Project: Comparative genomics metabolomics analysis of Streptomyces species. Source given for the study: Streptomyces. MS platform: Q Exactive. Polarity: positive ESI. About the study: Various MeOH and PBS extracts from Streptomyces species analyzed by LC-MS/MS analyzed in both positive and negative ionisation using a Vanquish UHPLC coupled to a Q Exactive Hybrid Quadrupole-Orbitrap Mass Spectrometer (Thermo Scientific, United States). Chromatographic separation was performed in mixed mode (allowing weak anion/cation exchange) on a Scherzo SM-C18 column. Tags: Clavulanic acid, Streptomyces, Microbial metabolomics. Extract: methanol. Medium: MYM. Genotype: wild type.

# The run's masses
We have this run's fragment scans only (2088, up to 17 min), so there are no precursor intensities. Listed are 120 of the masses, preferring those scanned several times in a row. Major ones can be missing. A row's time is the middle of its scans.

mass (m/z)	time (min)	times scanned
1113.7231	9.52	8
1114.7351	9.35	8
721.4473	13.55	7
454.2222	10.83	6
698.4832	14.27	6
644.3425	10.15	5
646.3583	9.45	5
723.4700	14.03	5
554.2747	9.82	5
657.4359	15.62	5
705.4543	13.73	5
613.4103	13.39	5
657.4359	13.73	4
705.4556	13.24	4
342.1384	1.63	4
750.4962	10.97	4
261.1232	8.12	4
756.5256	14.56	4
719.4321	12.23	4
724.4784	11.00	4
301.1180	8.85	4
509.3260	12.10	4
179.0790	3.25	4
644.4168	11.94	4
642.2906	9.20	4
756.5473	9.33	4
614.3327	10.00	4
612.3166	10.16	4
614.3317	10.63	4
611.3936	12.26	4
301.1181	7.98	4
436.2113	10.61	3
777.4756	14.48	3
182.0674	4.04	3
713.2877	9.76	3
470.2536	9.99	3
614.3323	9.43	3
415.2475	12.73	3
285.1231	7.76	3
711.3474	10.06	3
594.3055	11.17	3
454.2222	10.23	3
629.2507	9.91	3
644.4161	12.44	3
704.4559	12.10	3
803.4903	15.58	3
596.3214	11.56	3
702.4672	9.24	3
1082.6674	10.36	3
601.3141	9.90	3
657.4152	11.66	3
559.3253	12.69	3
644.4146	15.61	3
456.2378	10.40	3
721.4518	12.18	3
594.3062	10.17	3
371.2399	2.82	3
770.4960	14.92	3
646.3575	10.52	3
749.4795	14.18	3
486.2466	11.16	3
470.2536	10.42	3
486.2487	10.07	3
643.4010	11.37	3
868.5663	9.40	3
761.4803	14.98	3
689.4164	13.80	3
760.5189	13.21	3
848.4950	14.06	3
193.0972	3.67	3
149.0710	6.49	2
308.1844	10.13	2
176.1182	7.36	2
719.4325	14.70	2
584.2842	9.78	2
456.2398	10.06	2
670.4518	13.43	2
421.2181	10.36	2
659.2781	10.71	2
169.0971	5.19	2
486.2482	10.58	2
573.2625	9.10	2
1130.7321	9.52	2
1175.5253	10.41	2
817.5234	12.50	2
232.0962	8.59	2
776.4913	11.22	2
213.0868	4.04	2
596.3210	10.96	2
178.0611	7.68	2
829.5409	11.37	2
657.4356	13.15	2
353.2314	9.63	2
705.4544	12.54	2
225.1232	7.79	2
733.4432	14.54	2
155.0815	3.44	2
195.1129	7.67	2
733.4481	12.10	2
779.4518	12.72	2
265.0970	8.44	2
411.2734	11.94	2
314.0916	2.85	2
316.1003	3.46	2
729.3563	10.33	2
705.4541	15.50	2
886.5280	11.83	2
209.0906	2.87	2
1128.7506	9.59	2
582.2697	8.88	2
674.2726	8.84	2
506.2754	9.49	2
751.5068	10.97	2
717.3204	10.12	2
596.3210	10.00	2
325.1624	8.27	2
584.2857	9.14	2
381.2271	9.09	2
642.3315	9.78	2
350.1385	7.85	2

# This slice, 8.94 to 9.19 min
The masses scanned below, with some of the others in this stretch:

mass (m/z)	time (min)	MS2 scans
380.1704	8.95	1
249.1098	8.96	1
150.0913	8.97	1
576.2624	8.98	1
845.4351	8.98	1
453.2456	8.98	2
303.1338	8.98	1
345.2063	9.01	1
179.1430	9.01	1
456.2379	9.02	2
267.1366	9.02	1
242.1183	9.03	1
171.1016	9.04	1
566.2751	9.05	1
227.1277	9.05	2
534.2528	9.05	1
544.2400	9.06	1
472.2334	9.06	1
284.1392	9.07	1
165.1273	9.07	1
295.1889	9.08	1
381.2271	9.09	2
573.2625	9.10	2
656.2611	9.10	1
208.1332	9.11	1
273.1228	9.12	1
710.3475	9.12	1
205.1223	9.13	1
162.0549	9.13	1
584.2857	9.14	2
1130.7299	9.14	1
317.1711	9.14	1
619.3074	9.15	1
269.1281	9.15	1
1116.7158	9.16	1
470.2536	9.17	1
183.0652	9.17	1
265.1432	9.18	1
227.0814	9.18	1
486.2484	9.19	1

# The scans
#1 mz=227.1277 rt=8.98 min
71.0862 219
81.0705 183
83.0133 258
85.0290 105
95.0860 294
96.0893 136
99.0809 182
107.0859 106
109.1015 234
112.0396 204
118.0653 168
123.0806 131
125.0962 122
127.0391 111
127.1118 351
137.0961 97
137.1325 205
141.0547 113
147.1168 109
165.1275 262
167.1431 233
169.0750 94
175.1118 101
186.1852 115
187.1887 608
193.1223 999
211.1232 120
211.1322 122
Likely formula C12H18O4 ([M+H]+, ion C12H19O4+).
Peak assignments:
- 165.1275 = C11H17O+
- 147.1168 = C11H15+
- 141.0547 = C7H9O3+
- 137.1325 = C10H17+
- 137.0961 = C9H13O+
- 127.1118 = C8H15O+
- 127.0391 = C6H7O3+
- 125.0962 = C8H13O+
- 123.0806 = C8H11O+
- 109.1015 = C8H13+
- 107.0859 = C8H11+
- 99.0809 = C6H11O+
- 95.0860 = C7H11+
- 85.0290 = C4H5O2+
- 83.0133 = C4H3O2+
- 81.0705 = C6H9+
- 71.0862 = C5H11+

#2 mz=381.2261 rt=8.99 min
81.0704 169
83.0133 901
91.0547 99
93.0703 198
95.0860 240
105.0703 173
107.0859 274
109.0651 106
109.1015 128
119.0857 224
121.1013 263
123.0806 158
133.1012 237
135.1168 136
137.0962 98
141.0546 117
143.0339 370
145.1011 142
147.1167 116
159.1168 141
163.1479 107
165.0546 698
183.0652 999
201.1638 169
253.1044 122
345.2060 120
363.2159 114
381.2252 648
Ranked ion formulas (unconfirmed): C21H33O6+, score 0.86. Assuming C21H33O6+: fragments: 345.2060 C21H29O4+, 201.1638 C15H21+, 183.0652 C9H11O4+, 165.0546 C9H9O3+, 163.1479 C12H19+, 159.1168 C12H15+, 147.1167 C11H15+, 145.1011 C11H13+, 143.0339 C6H7O4+, 141.0546 C7H9O3+, 137.0962 C9H13O+, 135.1168 C10H15+, 133.1012 C10H13+, 123.0806 C8H11O+, 121.1013 C9H13+, 119.0857 C9H11+, 109.1015 C8H13+, 109.0651 C7H9O+, 107.0859 C8H11+, 105.0703 C8H9+, 95.0860 C7H11+, 93.0703 C7H9+, 91.0547 C7H7+, 83.0133 C4H3O2+, 81.0704 C6H9+. Neutral losses: H2O to 363.2159, 2 H2O to 345.2060, C6H12O6 to 201.1638.

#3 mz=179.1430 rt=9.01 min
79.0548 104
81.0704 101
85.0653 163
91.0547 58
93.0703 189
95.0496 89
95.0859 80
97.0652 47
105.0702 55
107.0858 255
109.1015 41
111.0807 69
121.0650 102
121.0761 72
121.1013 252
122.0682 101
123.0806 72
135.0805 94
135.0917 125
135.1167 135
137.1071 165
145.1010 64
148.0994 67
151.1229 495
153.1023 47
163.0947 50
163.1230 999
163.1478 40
Tentative composition C12H19O+. Some main peaks are unassigned, so the spectrum may be mixed.

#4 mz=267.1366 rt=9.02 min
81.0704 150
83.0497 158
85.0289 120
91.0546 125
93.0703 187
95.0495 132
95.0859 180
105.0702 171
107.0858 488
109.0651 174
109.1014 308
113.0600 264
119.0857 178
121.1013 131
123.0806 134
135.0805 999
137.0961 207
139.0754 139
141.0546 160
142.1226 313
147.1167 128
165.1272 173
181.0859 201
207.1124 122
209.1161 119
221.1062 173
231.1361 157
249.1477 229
Low-mass fragments fit 147.1167 C11H15+, 142.1226 C8H16NO+, 137.0961 C9H13O+, 135.0805 C9H11O+, 123.0806 C8H11O+, 121.1013 C9H13+, 119.0857 C9H11+, 113.0600 C6H9O2+, 109.1014 C8H13+, 109.0651 C7H9O+, 107.0858 C8H11+, 105.0702 C8H9+, 95.0859 C7H11+, 95.0495 C6H7O+, 93.0703 C7H9+, 91.0546 C7H7+, 85.0289 C4H5O2+, 83.0497 C5H7O+, 81.0704 C6H9+.

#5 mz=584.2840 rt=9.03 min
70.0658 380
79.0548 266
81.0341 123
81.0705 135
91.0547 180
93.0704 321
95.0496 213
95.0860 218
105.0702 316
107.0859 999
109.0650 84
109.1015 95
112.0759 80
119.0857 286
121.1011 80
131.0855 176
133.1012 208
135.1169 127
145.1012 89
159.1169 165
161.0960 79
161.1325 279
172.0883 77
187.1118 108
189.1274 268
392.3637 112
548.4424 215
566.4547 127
Ranked ion formulas (unconfirmed): C32H42NO9+, score 0.10. Low-mass fragments fit 161.1325 C12H17+, 161.0960 C11H13O+, 159.1169 C12H15+, 145.1012 C11H13+, 135.1169 C10H15+, 133.1012 C10H13+, 131.0855 C10H11+, 121.1011 C9H13+, 119.0857 C9H11+, 112.0759 C6H10NO+, 109.1015 C8H13+, 109.0650 C7H9O+, 107.0859 C8H11+, 105.0702 C8H9+, 95.0860 C7H11+, 95.0496 C6H7O+, 93.0704 C7H9+, 91.0547 C7H7+, 81.0705 C6H9+, 81.0341 C5H5O+, 79.0548 C6H7+.

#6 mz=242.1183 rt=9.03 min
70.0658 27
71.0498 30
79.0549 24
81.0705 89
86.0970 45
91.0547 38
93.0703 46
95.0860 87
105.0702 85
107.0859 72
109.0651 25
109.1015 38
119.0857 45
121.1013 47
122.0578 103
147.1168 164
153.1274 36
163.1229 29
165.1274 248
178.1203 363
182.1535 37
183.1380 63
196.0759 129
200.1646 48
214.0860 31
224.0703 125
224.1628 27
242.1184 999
Neutral losses: C2H6O to 196.0759. Low-mass fragments fit 165.1274 C11H17O+, 163.1229 C10H15N2+, 147.1168 C11H15+, 121.1013 C9H13+, 119.0857 C9H11+, 109.1015 C8H13+, 109.0651 C7H9O+, 107.0859 C8H11+, 105.0702 C8H9+, 95.0860 C7H11+, 93.0703 C7H9+, 91.0547 C7H7+, 86.0970 C5H12N+, 81.0705 C6H9+, 79.0549 C6H7+, 71.0498 C4H7O+, 70.0658 C4H8N+.

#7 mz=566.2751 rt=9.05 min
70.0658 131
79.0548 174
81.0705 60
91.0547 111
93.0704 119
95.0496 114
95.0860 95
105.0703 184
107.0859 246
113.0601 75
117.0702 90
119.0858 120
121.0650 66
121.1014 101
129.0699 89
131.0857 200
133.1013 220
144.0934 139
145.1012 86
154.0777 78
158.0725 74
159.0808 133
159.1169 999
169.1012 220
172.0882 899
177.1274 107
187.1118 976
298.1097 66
Ranked ion formulas (unconfirmed): C32H40NO8+, score 0.77. Assuming C32H40NO8+: fragment formulas: 187.1118 C13H15O+, 177.1274 C12H17O+, 169.1012 C13H13+, 159.1169 C12H15+, 159.0808 C11H11O+, 145.1012 C11H13+, 133.1013 C10H13+, 131.0857 C10H11+, 129.0699 C10H9+, 121.1014 C9H13+, 121.0650 C8H9O+, 119.0858 C9H11+, 117.0702 C9H9+, 113.0601 C6H9O2+, 107.0859 C8H11+, 105.0703 C8H9+, 95.0860 C7H11+, 95.0496 C6H7O+, 93.0704 C7H9+, 91.0547 C7H7+, 81.0705 C6H9+, 79.0548 C6H7+, 70.0658 C4H8N+.

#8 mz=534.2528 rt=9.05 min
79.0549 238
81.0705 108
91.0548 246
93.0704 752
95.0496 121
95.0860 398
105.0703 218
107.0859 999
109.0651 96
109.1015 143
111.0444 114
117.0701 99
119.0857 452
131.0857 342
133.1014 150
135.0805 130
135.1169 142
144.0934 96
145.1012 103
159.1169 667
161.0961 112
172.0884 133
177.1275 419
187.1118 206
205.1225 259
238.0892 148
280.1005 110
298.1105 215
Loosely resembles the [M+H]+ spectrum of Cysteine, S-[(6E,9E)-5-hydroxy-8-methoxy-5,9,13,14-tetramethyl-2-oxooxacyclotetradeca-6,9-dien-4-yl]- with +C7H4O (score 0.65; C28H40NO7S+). Ranked ion formulas (unconfirmed): C28H40NO7S+, score 0.12. Low-mass fragments fit 159.1169 C12H15+, 145.1012 C11H13+, 135.1169 C10H15+, 135.0805 C9H11O+, 133.1014 C10H13+, 131.0857 C10H11+, 119.0857 C9H11+, 117.0701 C9H9+, 111.0444 C6H7O2+, 109.1015 C8H13+, 109.0651 C7H9O+, 107.0859 C8H11+, 105.0703 C8H9+, 95.0860 C7H11+, 95.0496 C6H7O+, 93.0704 C7H9+, 91.0548 C7H7+, 81.0705 C6H9+, 79.0549 C6H7+.

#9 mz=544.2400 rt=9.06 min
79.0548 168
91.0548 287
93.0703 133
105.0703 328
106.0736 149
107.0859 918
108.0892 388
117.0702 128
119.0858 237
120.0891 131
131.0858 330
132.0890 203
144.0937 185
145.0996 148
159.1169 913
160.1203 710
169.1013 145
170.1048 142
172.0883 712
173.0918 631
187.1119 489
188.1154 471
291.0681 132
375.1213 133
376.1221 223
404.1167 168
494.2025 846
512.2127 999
Low-mass fragments fit 173.0918 C7H13N2O3+, 169.1013 C13H13+, 159.1169 C12H15+, 131.0858 C10H11+, 119.0858 C9H11+, 117.0702 C9H9+, 107.0859 C8H11+, 105.0703 C8H9+, 93.0703 C7H9+, 91.0548 C7H7+, 79.0548 C6H7+.

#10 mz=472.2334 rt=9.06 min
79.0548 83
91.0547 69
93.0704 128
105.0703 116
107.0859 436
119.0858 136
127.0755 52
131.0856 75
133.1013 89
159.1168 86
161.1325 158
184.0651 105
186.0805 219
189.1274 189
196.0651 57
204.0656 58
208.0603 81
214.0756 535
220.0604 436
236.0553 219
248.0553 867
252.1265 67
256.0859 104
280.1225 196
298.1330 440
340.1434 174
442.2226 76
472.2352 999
Low-mass fragments fit 161.1325 C12H17+, 159.1168 C12H15+, 133.1013 C10H13+, 131.0856 C10H11+, 127.0755 C7H11O2+, 119.0858 C9H11+, 107.0859 C8H11+, 105.0703 C8H9+, 93.0704 C7H9+, 91.0547 C7H7+, 79.0548 C6H7+.

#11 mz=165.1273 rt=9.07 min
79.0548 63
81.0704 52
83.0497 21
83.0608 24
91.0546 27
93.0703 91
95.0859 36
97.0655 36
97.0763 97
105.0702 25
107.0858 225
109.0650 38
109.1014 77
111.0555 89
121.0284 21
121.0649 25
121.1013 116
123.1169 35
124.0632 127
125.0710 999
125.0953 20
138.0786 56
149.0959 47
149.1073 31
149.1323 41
The ion is C11H17O+. Some main peaks are unassigned, so the spectrum may be mixed.

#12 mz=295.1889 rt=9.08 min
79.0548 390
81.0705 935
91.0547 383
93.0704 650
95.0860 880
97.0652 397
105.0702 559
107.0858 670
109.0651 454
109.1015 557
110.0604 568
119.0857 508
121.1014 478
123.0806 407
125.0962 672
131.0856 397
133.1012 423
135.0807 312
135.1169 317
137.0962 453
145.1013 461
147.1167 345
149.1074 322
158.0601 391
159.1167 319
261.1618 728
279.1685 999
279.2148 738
Low-mass fragments fit 159.1167 C12H15+, 149.1074 C9H13N2+, 147.1167 C11H15+, 145.1013 C11H13+, 137.0962 C9H13O+, 135.1169 C10H15+, 135.0807 C9H11O+, 133.1012 C10H13+, 131.0856 C10H11+, 125.0962 C8H13O+, 123.0806 C8H11O+, 121.1014 C9H13+, 119.0857 C9H11+, 109.1015 C8H13+, 109.0651 C7H9O+, 107.0858 C8H11+, 105.0702 C8H9+, 97.0652 C6H9O+, 95.0860 C7H11+, 93.0704 C7H9+, 91.0547 C7H7+, 81.0705 C6H9+, 79.0548 C6H7+.

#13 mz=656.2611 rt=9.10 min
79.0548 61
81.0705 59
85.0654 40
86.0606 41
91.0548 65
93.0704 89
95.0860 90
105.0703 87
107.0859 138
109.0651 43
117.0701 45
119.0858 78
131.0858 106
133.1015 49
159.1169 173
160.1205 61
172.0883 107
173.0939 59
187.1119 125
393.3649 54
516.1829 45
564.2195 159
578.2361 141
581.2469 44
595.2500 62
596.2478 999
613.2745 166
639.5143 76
Low-mass fragments fit 159.1169 C12H15+, 131.0858 C10H11+, 119.0858 C9H11+, 107.0859 C8H11+, 105.0703 C8H9+, 95.0860 C7H11+, 93.0704 C7H9+, 91.0548 C7H7+, 81.0705 C6H9+, 79.0548 C6H7+.

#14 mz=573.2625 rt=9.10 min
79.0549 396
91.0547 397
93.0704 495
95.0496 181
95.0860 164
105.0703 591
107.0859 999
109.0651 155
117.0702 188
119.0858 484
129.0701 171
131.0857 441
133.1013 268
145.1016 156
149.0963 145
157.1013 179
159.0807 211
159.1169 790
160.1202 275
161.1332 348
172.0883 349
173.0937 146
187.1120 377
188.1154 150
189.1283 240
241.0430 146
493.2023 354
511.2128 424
Ranked ion formulas (unconfirmed): C30H41N2O7S+, score 0.10. Low-mass fragments fit 161.1332 C12H17+, 159.1169 C12H15+, 157.1013 C12H13+, 149.0963 C10H13O+, 145.1016 C11H13+, 133.1013 C10H13+, 131.0857 C10H11+, 129.0701 C10H9+, 119.0858 C9H11+, 117.0702 C9H9+, 109.0651 C7H9O+, 107.0859 C8H11+, 105.0703 C8H9+, 95.0860 C7H11+, 95.0496 C6H7O+, 93.0704 C7H9+, 91.0547 C7H7+, 79.0549 C6H7+.

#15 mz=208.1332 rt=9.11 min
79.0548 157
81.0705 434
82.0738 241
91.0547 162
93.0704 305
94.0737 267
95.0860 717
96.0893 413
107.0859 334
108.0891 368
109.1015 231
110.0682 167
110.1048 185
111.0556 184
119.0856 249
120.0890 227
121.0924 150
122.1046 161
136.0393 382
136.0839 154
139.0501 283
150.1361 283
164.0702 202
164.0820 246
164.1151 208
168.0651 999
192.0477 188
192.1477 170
Tentative composition C12H18NO2+. Some main peaks are unassigned, so the spectrum may be mixed.

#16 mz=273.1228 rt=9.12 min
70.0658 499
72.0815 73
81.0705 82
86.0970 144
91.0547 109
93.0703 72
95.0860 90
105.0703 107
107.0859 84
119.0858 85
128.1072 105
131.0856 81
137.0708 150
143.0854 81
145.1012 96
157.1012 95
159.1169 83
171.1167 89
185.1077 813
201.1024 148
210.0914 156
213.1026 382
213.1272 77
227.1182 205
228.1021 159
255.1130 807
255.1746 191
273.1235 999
Tentative composition C15H17N2O3+. A better scan would help confirm this.
Peak assignments:
- 273.1235 = C15H17N2O3+ (precursor)
- 255.1130 = C15H15N2O2+
- 228.1021 = C14H14NO2+
- 227.1182 = C14H15N2O+
- 213.1026 = C13H13N2O+
- 210.0914 = C14H12NO+
- 201.1024 = C12H13N2O+
- 185.1077 = C12H13N2+
- 171.1167 = C13H15+
- 159.1169 = C12H15+
- 157.1012 = C12H13+
- 145.1012 = C11H13+
- 143.0854 = C11H11+
- 137.0708 = C7H9N2O+
- 131.0856 = C10H11+
- 119.0858 = C9H11+
- 107.0859 = C8H11+
- 105.0703 = C8H9+
- 95.0860 = C7H11+
- 93.0703 = C7H9+
- 91.0547 = C7H7+
- 86.0970 = C5H12N+
- 81.0705 = C6H9+
- 72.0815 = C4H10N+
- 70.0658 = C4H8N+

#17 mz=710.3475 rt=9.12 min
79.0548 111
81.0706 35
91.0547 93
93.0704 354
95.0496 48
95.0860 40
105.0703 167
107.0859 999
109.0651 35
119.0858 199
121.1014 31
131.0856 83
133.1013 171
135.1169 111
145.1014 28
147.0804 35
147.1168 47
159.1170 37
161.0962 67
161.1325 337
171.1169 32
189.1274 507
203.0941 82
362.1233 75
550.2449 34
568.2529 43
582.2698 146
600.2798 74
Low-mass fragments fit 161.1325 C12H17+, 135.1169 C10H15+, 133.1013 C10H13+, 131.0856 C10H11+, 119.0858 C9H11+, 107.0859 C8H11+, 105.0703 C8H9+, 93.0704 C7H9+, 91.0547 C7H7+, 79.0548 C6H7+.

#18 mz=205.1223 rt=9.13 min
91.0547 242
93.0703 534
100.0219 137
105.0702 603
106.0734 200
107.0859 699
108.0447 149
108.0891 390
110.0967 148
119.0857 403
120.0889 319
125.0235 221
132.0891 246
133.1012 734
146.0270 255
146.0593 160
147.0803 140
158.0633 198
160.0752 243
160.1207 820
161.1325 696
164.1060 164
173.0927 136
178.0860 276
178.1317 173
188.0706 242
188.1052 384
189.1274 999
The ion is C13H17O2+.

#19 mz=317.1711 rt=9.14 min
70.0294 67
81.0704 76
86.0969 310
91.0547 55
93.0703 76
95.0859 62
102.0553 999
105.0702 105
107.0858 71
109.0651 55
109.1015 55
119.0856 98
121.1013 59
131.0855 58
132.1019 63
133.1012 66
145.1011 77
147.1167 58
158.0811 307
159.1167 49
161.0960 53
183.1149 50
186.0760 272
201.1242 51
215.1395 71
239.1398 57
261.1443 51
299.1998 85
Likely formula C14H24N2O6 ([M+H]+, ion C14H25N2O6+). A better scan would help confirm this.
Peak assignments:
- 261.1443 = C11H21N2O5+
- 239.1398 = C12H19N2O3+
- 215.1395 = C10H19N2O3+
- 201.1242 = C9H17N2O3+
- 186.0760 = C8H12NO4+
- 161.0960 = C11H13O+
- 159.1167 = C12H15+
- 158.0811 = C7H12NO3+
- 147.1167 = C11H15+
- 145.1011 = C11H13+
- 133.1012 = C10H13+
- 132.1019 = C6H14NO2+
- 131.0855 = C10H11+
- 121.1013 = C9H13+
- 119.0856 = C9H11+
- 109.1015 = C8H13+
- 109.0651 = C7H9O+
- 107.0858 = C8H11+
- 105.0702 = C8H9+
- 102.0553 = C4H8NO2+
- 95.0859 = C7H11+
- 93.0703 = C7H9+
- 91.0547 = C7H7+
- 86.0969 = C5H12N+
- 81.0704 = C6H9+
- 70.0294 = C3H4NO+
Structure candidates for C14H24N2O6 [M+H]+, most likely first:
- CC(=O)NC(CC(C)C)C(=O)NC(CCCC(=O)O)C(=O)O (in silico) (0.07)
- COC(=O)CCC(NC(=O)C(CC(C)C)NC(C)=O)C(=O)O (0.06)
- not listed (0.87)

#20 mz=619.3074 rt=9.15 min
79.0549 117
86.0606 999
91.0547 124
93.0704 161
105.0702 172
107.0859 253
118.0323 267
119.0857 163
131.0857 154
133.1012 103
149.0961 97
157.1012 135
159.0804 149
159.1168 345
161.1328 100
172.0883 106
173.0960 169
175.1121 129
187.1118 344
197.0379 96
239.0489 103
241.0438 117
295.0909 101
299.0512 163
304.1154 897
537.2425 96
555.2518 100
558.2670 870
Ranked ion formulas (unconfirmed): C28H47N2O13+, score 0.22. Low-mass fragments fit 161.1328 C12H17+, 159.1168 C12H15+, 157.1012 C12H13+, 149.0961 C10H13O+, 133.1012 C10H13+, 131.0857 C10H11+, 119.0857 C9H11+, 107.0859 C8H11+, 105.0702 C8H9+, 93.0704 C7H9+, 91.0547 C7H7+, 86.0606 C4H8NO+, 79.0549 C6H7+.

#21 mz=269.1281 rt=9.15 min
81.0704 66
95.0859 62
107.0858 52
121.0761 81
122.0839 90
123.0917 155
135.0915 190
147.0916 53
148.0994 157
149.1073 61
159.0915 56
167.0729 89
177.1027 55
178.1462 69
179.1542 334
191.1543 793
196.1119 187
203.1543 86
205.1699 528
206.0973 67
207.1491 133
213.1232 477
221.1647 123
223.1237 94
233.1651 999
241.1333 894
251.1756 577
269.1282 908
Neutral losses: CO to 241.1333. Low-mass fragments fit 159.0915 C10H11N2+, 149.1073 C9H13N2+, 147.0916 C9H11N2+, 135.0915 C8H11N2+, 123.0917 C7H11N2+, 121.0761 C7H9N2+, 107.0858 C8H11+, 95.0859 C7H11+, 81.0704 C6H9+.

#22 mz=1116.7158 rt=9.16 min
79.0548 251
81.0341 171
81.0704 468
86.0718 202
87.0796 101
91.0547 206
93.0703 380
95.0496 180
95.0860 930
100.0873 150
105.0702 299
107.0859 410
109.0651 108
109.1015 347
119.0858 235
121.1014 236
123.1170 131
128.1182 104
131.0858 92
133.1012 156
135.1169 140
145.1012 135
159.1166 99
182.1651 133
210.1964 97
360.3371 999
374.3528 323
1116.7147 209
[M+H]+ of C57H101N3O18; a weak lead is CC(=CCCCCCNC(=N)N)CC(C)C1OC(=O)C(C)C(O)C=CC(C)C(O)CC(O)C(C)C(O)CCC(C)C(O)CC2(O)OC(CC(OC(=O)CC(=O)O)CC(O)CC(O)C(C)C(O)C(C)=CCCC1C)CC(O)C2O or something close to it.
Peak assignments:
- 1116.7147 = C57H102N3O18+ (precursor)
- 374.3528 = C24H44N3+
- 360.3371 = C23H42N3+
- 210.1964 = C12H24N3+
- 182.1651 = C10H20N3+
- 159.1166 = C12H15+
- 145.1012 = C11H13+
- 135.1169 = C10H15+
- 133.1012 = C10H13+
- 131.0858 = C10H11+
- 128.1182 = C6H14N3+
- 123.1170 = C9H15+
- 121.1014 = C9H13+
- 119.0858 = C9H11+
- 109.1015 = C8H13+
- 109.0651 = C7H9O+
- 107.0859 = C8H11+
- 105.0702 = C8H9+
- 100.0873 = C4H10N3+
- 95.0860 = C7H11+
- 95.0496 = C6H7O+
- 93.0703 = C7H9+
- 91.0547 = C7H7+
- 86.0718 = C3H8N3+
- 81.0704 = C6H9+
- 81.0341 = C5H5O+
- 79.0548 = C6H7+
Structure candidates for C57H101N3O18 [M+H]+, most likely first:
- CC(=CCCCCCNC(=N)N)CC(C)C1OC(=O)C(C)C(O)C=CC(C)C(O)CC(O)C(C)C(O)CCC(C)C(O)CC2(O)OC(CC(OC(=O)CC(=O)O)CC(O)CC(O)C(C)C(O)C(C)=CCCC1C)CC(O)C2O (0.07)
- Guanidylfungin B, CC(=CCCCCCNC(=N)N)CC(C)C1OC(=O)C(C)C(OC(=O)CC(=O)O)C=CC(C)C(O)CC(O)C(C)C(O)CCC(C)C(O)CC2(O)OC(CC(O)CC(O)CC(O)C(C)C(O)C(C)=CCCC1C)CC(O)C2O (0.05)
- not listed (0.88)

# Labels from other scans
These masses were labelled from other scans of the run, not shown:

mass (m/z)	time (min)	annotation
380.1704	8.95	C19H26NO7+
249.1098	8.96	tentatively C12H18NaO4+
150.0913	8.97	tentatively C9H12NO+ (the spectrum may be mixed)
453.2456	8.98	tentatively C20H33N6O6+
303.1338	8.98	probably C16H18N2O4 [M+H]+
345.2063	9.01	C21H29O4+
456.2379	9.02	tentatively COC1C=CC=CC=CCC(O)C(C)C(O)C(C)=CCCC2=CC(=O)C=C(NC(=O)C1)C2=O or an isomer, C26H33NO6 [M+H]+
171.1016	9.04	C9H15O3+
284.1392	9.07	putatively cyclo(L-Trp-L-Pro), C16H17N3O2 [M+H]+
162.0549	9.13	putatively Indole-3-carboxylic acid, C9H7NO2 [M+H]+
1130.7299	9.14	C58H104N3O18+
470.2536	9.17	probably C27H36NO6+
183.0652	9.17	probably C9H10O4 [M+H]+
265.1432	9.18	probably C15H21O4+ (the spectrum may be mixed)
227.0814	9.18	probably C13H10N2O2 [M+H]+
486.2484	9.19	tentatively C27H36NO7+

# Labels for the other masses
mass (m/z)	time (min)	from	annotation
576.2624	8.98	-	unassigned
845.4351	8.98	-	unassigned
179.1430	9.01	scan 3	tentatively C12H19O+ (the spectrum may be mixed)
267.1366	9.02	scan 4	unassigned
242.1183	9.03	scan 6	unassigned
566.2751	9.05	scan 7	unassigned
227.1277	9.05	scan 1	probably C12H18O4 [M+H]+
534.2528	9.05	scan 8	unassigned
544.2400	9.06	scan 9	unassigned
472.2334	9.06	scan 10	unassigned
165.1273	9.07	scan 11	probably C11H17O+ (the spectrum may be mixed)
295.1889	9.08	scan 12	unassigned
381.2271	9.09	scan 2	unassigned
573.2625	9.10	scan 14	unassigned
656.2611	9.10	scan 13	unassigned
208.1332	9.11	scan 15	tentatively C12H18NO2+ (the spectrum may be mixed)
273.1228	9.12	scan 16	tentatively C15H17N2O3+
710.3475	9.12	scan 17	unassigned
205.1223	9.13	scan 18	probably C13H17O2+
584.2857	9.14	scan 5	unassigned
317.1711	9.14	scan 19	probably C14H24N2O6 [M+H]+
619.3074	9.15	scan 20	unassigned
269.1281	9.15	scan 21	unassigned
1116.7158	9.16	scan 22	tentatively CC(=CCCCCCNC(=N)N)CC(C)C1OC(=O)C(C)C(O)C=CC(C)C(O)CC(O)C(C)C(O)CCC(C)C(O)CC2(O)OC(CC(OC(=O)CC(=O)O)CC(O)CC(O)C(C)C(O)C(C)=CCCC1C)CC(O)C2O or an isomer, C57H101N3O18 [M+H]+